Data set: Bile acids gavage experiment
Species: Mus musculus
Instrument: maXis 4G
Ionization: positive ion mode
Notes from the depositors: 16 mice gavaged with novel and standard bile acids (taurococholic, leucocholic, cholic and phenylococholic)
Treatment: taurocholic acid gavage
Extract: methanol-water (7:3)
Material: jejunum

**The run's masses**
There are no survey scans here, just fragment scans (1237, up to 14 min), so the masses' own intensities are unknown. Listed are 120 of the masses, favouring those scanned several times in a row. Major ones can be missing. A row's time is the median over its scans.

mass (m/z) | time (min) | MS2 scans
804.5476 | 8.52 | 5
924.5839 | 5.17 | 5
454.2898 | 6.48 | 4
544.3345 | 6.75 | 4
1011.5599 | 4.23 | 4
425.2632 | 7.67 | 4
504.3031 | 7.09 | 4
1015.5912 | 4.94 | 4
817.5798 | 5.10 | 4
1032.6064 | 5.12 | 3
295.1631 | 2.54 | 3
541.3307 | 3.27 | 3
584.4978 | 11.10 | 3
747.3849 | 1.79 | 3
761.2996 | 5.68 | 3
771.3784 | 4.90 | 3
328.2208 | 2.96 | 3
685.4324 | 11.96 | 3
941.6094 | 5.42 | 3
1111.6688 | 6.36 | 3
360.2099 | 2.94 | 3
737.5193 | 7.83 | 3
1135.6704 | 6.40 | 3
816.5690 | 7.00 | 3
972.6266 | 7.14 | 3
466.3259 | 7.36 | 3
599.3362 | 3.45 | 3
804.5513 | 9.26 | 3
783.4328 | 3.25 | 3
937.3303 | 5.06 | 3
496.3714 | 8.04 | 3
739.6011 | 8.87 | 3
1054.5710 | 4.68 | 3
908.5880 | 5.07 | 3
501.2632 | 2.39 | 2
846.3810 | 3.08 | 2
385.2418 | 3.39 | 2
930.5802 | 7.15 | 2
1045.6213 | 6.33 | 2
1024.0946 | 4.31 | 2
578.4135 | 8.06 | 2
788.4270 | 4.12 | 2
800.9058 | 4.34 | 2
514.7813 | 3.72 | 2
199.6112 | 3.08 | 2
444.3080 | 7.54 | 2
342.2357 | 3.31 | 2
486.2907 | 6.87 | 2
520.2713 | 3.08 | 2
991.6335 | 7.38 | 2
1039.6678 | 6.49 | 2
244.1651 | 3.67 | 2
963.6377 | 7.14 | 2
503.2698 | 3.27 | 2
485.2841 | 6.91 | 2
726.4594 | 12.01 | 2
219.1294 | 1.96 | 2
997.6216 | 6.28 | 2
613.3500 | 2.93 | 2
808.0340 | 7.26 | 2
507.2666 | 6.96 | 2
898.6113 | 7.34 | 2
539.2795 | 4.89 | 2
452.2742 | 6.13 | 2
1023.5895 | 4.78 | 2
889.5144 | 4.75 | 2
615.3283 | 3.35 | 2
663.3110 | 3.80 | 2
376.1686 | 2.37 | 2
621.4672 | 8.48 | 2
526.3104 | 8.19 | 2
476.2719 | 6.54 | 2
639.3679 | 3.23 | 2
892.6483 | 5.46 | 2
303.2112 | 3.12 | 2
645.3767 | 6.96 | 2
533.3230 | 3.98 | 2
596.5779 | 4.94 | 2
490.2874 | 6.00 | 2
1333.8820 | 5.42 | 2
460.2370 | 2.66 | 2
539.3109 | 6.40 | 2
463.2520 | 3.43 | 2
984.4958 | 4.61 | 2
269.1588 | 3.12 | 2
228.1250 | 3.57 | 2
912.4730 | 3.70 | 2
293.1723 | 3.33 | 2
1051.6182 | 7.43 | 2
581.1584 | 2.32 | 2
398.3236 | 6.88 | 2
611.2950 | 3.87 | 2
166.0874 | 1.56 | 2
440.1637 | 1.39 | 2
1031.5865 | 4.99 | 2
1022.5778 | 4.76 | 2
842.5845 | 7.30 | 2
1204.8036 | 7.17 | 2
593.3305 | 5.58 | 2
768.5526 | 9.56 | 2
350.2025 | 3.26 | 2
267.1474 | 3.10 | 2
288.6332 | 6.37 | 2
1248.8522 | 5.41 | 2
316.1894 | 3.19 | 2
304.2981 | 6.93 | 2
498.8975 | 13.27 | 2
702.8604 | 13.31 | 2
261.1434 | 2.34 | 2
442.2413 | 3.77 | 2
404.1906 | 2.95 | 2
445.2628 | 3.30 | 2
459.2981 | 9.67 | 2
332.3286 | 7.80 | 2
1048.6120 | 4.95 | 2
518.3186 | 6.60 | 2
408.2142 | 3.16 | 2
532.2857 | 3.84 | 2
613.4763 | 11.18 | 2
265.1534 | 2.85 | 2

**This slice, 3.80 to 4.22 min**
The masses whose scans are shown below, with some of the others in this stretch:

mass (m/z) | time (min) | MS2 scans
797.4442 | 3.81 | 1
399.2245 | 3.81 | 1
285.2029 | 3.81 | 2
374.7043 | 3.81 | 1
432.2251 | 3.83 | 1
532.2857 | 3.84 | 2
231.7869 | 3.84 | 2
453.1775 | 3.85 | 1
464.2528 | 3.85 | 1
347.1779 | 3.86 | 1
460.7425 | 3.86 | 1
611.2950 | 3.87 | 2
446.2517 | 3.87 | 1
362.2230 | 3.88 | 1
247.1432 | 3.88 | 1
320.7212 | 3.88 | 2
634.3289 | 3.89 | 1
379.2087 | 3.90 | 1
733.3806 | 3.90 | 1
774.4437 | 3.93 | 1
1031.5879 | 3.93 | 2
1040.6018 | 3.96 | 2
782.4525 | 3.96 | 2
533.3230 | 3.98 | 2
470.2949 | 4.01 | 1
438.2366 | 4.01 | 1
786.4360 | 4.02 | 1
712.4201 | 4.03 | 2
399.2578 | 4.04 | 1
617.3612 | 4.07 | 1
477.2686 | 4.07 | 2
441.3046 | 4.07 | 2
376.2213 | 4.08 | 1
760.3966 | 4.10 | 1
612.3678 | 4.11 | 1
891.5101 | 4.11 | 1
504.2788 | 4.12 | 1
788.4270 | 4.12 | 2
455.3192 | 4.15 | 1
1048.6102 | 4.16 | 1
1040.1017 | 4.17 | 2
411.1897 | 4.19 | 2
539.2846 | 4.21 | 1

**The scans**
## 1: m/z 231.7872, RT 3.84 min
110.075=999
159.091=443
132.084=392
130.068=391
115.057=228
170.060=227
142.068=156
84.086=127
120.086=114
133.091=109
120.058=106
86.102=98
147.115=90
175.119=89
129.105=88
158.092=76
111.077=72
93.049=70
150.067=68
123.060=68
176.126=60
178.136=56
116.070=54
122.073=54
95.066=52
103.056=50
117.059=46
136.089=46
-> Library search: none. No formula scored well.

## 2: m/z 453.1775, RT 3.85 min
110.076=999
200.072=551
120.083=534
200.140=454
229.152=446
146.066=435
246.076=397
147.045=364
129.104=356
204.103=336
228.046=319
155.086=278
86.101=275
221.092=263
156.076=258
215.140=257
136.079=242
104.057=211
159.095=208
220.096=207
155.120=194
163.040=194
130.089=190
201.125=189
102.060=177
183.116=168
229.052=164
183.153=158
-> Composition C20H29N4O6S+; not identified further. This scan alone may not settle the call. Confidence 0.92.
Annotated peaks: 221.092 C11H13N2O3+; 220.096 C10H12N4O2+•; 215.140 C10H19N2O3+; 204.103 C12H14NO2+; 200.140 C9H18N3O2+; 200.072 C7H12N4OS+•; 183.116 C14H15+; 159.095 C7H15N2S+; 156.076 C6H10N3O2+; 155.086 C12H11+; 147.045 C9H7O2+; 136.079 C5H14NOS+; 120.083 C5H14NS+

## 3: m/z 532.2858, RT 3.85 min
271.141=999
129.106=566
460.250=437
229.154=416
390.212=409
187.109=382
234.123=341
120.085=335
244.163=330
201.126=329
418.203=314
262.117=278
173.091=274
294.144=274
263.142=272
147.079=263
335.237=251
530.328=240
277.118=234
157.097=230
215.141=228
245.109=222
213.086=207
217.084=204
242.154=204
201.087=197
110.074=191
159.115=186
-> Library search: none. No formula scored well. Small ions: 173.091 C7H13N2O3+, 157.097 C7H13N2O2+.

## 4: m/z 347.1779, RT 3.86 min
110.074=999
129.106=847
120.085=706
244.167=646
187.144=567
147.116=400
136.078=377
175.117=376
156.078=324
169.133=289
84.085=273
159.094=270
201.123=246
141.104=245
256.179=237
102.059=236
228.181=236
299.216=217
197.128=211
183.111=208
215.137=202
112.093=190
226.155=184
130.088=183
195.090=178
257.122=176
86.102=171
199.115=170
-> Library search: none. No formula scored well. Precursor loses C6H10O4 to 201.123. Small ions: 147.116 C11H15+.

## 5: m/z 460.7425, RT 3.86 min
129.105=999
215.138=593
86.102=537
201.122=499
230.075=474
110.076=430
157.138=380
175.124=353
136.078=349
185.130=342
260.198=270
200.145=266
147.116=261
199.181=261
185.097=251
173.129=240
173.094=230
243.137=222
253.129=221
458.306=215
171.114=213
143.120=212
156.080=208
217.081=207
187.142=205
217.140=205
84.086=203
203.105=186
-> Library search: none. No formula scored well. Small ions: 156.080 C11H10N+, 147.116 C11H15+.

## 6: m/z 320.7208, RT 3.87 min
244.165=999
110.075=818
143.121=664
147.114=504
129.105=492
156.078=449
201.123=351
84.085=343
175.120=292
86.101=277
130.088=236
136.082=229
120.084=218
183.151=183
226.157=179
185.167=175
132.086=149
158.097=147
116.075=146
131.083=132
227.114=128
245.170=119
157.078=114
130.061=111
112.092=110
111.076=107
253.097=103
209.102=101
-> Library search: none. No formula scored well.

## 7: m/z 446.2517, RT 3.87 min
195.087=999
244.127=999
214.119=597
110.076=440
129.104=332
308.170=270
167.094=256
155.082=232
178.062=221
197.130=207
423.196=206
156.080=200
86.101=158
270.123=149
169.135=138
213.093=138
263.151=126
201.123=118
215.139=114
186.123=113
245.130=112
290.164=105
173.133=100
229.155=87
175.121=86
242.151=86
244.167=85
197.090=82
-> Best ion formula, uncertain: C25H36NO6+. The call may need more than this one scan. Some main peaks are unassigned, so the spectrum may be mixed.

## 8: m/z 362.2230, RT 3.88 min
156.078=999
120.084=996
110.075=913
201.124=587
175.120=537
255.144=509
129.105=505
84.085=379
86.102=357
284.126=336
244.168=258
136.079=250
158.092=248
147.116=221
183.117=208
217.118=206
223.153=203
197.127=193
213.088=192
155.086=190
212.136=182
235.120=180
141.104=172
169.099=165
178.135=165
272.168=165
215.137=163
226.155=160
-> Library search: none. No formula scored well. Small ions: 155.086 C12H11+, 147.116 C11H15+.

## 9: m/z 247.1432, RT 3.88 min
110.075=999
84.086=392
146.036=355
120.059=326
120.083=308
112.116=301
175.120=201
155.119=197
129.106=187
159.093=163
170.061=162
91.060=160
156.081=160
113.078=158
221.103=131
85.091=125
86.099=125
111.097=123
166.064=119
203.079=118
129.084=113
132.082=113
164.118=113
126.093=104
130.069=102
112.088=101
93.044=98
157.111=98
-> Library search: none. No formula scored well. Precursor loses C3H9NO2 to 156.081. Small ions: 156.081 C11H10N+, 132.082 C9H10N+.

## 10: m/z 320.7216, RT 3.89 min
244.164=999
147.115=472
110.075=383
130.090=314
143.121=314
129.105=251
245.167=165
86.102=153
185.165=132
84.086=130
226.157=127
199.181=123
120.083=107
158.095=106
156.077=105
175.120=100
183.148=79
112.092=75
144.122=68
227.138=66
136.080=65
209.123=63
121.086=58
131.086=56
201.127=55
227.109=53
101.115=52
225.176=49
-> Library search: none. No formula scored well.

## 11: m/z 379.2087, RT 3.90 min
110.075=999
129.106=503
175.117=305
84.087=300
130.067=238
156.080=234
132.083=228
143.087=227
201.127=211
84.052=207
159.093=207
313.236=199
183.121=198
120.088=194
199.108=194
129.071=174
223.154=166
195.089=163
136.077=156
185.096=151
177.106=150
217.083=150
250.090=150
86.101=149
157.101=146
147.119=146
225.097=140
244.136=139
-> Best ion formula, uncertain: C21H31O6+. Some main peaks are unassigned, so the spectrum may be mixed.

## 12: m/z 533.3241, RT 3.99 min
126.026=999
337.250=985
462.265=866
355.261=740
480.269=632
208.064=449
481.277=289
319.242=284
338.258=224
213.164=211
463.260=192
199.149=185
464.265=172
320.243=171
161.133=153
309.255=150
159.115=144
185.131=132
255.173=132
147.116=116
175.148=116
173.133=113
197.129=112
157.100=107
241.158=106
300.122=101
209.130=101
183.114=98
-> Likely formula C26H45NO7S ([M+NH4]+, ion C26H49N2O7S+). Confidence 0.95. Likely class: Steroids and steroid derivatives.
Possible structures for C26H45NO7S [M+NH4]+ (probability): taurohyocholic acid, CC(CCC(=O)NCCS(=O)(=O)O)C1CCC2C3C(O)C(O)C4CC(O)CCC4(C)C3CCC12C (27%); CC(CCC(=O)NCCS(=O)(=O)O)C1CCC2C3(O)CCC4CC(O)CCC4(C)C3CC(O)C12C (5%); CC(CCC(=O)NCCS(=O)(=O)O)C1CCC2(O)C3C(O)CC4CC(O)CCC4(C)C3CCC12C (4%); none of these (64%)
Annotated peaks: 355.261 C19H35N2O4+; 337.250 C19H33N2O3+; 320.243 C16H34NO5+; 309.255 C18H33N2O2+; 300.122 C14H20O7+•; 241.158 C17H21O+; 213.164 C16H21+; 208.064 C7H14NO4S+; 199.149 C15H19+; 197.129 C10H17N2O2+; 183.114 C9H15N2O2+; 175.148 C13H19+; 173.133 C13H17+; 161.133 C12H17+; 147.116 C11H15+; 126.026 C5H6N2S+•

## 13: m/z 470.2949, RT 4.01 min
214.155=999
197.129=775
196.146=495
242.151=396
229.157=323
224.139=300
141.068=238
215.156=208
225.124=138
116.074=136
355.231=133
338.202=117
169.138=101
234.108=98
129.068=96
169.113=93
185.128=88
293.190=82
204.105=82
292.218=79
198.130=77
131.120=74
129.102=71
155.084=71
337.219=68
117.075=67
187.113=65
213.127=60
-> Best ion formula, uncertain: C22H40N5O6+. Confidence 0.69.
Possible structures for C22H39N5O6 [M+H]+ (probability): Gln-Leu-Leu-Pro, CC(C)CC(NC(=O)C(N)CCC(N)=O)C(=O)NC(CC(C)C)C(=O)N1CCCC1C(=O)O (17%); none of these (83%)
Annotated peaks: 338.202 C12H28N5O6+; 242.151 C11H20N3O3+; 234.108 C8H16N3O5+; 229.157 C14H19N3+•; 225.124 C11H17N2O3+; 224.139 C11H18N3O2+; 214.155 C10H20N3O2+; 213.127 C15H17O+; 197.129 C10H17N2O2+; 187.113 C13H15O+; 185.128 C9H17N2O2+; 129.102 C6H13N2O+

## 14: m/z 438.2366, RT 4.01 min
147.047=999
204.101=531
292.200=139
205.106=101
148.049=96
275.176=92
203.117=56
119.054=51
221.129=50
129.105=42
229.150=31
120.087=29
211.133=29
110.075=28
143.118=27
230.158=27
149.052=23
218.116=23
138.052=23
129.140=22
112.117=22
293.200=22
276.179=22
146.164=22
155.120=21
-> Composition C25H32N3O4+; not identified further. This scan alone may not settle the call. Some main peaks are unassigned, so the spectrum may be mixed.

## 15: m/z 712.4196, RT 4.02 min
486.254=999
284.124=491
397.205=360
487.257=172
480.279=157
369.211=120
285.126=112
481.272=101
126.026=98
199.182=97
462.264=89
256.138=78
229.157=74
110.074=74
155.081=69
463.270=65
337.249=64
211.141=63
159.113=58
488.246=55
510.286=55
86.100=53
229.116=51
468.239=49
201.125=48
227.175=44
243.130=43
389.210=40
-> Likely formula C33H57N7O10 ([M+H]+, ion C33H58N7O10+). Confidence 0.88.
Annotated peaks: 488.246 C19H34N7O8+; 486.254 C16H36N7O10+; 463.270 C26H39O7+; 397.205 C13H29N6O8+; 337.249 C19H33N2O3+; 284.124 C12H18N3O5+; 243.130 C6H19N4O6+; 227.175 C12H23N2O2+; 211.141 C6H19N4O4+; 159.113 C7H15N2O2+; 155.081 C7H11N2O2+

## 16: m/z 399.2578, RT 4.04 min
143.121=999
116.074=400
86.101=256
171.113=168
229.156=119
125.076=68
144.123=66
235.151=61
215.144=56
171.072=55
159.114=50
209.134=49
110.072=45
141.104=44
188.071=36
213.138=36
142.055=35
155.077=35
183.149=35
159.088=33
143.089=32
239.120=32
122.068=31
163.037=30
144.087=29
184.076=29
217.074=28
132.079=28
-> Likely formula C19H34N4O5 ([M+H]+, ion C19H35N4O5+). Some main peaks are unassigned, so the spectrum may be mixed.

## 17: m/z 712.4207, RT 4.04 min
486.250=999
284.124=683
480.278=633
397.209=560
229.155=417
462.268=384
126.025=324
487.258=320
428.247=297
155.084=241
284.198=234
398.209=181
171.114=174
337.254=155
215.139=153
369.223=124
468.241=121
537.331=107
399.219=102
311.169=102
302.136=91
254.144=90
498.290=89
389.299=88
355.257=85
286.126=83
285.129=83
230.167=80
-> Likely formula C33H57N7O10 ([M+H]+, ion C33H58N7O10+). This scan alone may not settle the call. Confidence 0.87.
Annotated peaks: 486.250 C16H36N7O10+; 480.278 C18H38N7O8+; 468.241 C16H34N7O9+; 399.219 C13H31N6O8+; 337.254 C24H33O+; 311.169 C9H23N6O6+; 284.198 C14H26N3O3+; 284.124 C12H18N3O5+; 229.155 C11H21N2O3+; 215.139 C10H19N2O3+; 171.114 C8H15N2O2+

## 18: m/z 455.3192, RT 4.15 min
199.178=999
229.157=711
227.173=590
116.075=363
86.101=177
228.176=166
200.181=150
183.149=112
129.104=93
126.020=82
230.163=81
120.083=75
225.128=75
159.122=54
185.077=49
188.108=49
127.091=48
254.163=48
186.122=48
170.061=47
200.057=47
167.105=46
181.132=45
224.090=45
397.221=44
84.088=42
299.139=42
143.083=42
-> Best ion formula, uncertain: C23H43N4O5+.

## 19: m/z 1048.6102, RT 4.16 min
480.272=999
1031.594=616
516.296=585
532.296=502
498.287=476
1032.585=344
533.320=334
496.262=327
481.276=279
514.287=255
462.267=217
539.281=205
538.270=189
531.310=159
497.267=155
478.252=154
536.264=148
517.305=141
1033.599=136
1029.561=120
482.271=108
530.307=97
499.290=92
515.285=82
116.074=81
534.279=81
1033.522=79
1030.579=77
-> Composition C52H94N3O14S2+; not identified further. Another ion of the same compound would help confirm this. Confidence 0.98.
Annotated peaks: 1032.585 C51H90N3O14S2+; 1031.594 C52H91N2O14S2+

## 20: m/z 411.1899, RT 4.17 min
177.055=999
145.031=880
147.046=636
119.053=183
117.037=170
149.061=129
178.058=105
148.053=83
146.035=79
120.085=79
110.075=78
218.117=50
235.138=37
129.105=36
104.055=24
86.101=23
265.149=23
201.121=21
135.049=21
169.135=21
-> Composition C23H27N2O5+; not identified further. This scan alone may not settle the call. Some main peaks are unassigned, so the spectrum may be mixed.

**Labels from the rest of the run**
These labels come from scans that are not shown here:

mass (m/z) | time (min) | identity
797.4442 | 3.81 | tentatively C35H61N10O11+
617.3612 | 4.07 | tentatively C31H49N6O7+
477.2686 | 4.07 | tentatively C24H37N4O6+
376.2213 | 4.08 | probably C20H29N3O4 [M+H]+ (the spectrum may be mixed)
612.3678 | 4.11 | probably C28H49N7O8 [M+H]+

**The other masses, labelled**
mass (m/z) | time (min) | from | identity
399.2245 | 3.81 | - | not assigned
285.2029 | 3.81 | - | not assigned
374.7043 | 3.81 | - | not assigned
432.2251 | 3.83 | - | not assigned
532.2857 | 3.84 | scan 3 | not assigned
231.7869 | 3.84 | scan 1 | not assigned
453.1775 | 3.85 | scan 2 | probably C20H29N4O6S+
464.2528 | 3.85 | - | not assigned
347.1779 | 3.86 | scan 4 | not assigned
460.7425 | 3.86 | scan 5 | not assigned
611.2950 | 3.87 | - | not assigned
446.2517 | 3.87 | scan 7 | tentatively C25H36NO6+ (the spectrum may be mixed)
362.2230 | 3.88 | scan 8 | not assigned
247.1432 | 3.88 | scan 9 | not assigned
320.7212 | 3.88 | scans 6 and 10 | not assigned
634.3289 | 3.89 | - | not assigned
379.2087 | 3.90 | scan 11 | tentatively C21H31O6+ (the spectrum may be mixed)
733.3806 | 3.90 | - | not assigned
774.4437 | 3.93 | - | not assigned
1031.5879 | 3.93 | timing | probably [2M+H]+ of the molecule that gives 533.3230 (C26H45NO7S)
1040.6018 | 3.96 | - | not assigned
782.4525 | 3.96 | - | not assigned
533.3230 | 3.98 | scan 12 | probably C26H45NO7S [M+NH4]+
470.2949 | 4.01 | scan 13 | tentatively C22H40N5O6+
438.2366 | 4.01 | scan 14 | probably C25H32N3O4+ (the spectrum may be mixed)
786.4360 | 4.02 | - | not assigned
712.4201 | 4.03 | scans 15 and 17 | probably C33H57N7O10 [M+H]+
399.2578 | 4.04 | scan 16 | probably C19H34N4O5 [M+H]+ (the spectrum may be mixed)
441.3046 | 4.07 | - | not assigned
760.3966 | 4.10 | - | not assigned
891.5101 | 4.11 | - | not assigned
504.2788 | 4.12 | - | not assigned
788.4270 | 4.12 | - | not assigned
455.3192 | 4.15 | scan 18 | tentatively C23H43N4O5+
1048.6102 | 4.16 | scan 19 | probably C52H94N3O14S2+
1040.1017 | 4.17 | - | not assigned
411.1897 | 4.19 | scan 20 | probably C23H27N2O5+ (the spectrum may be mixed)
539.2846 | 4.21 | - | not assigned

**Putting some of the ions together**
- At 3.98 min, 2 masses probably come from one molecule, C26H45NO7S: 533.3230 [M+NH4]+ and 1031.5879 [2M+H]+.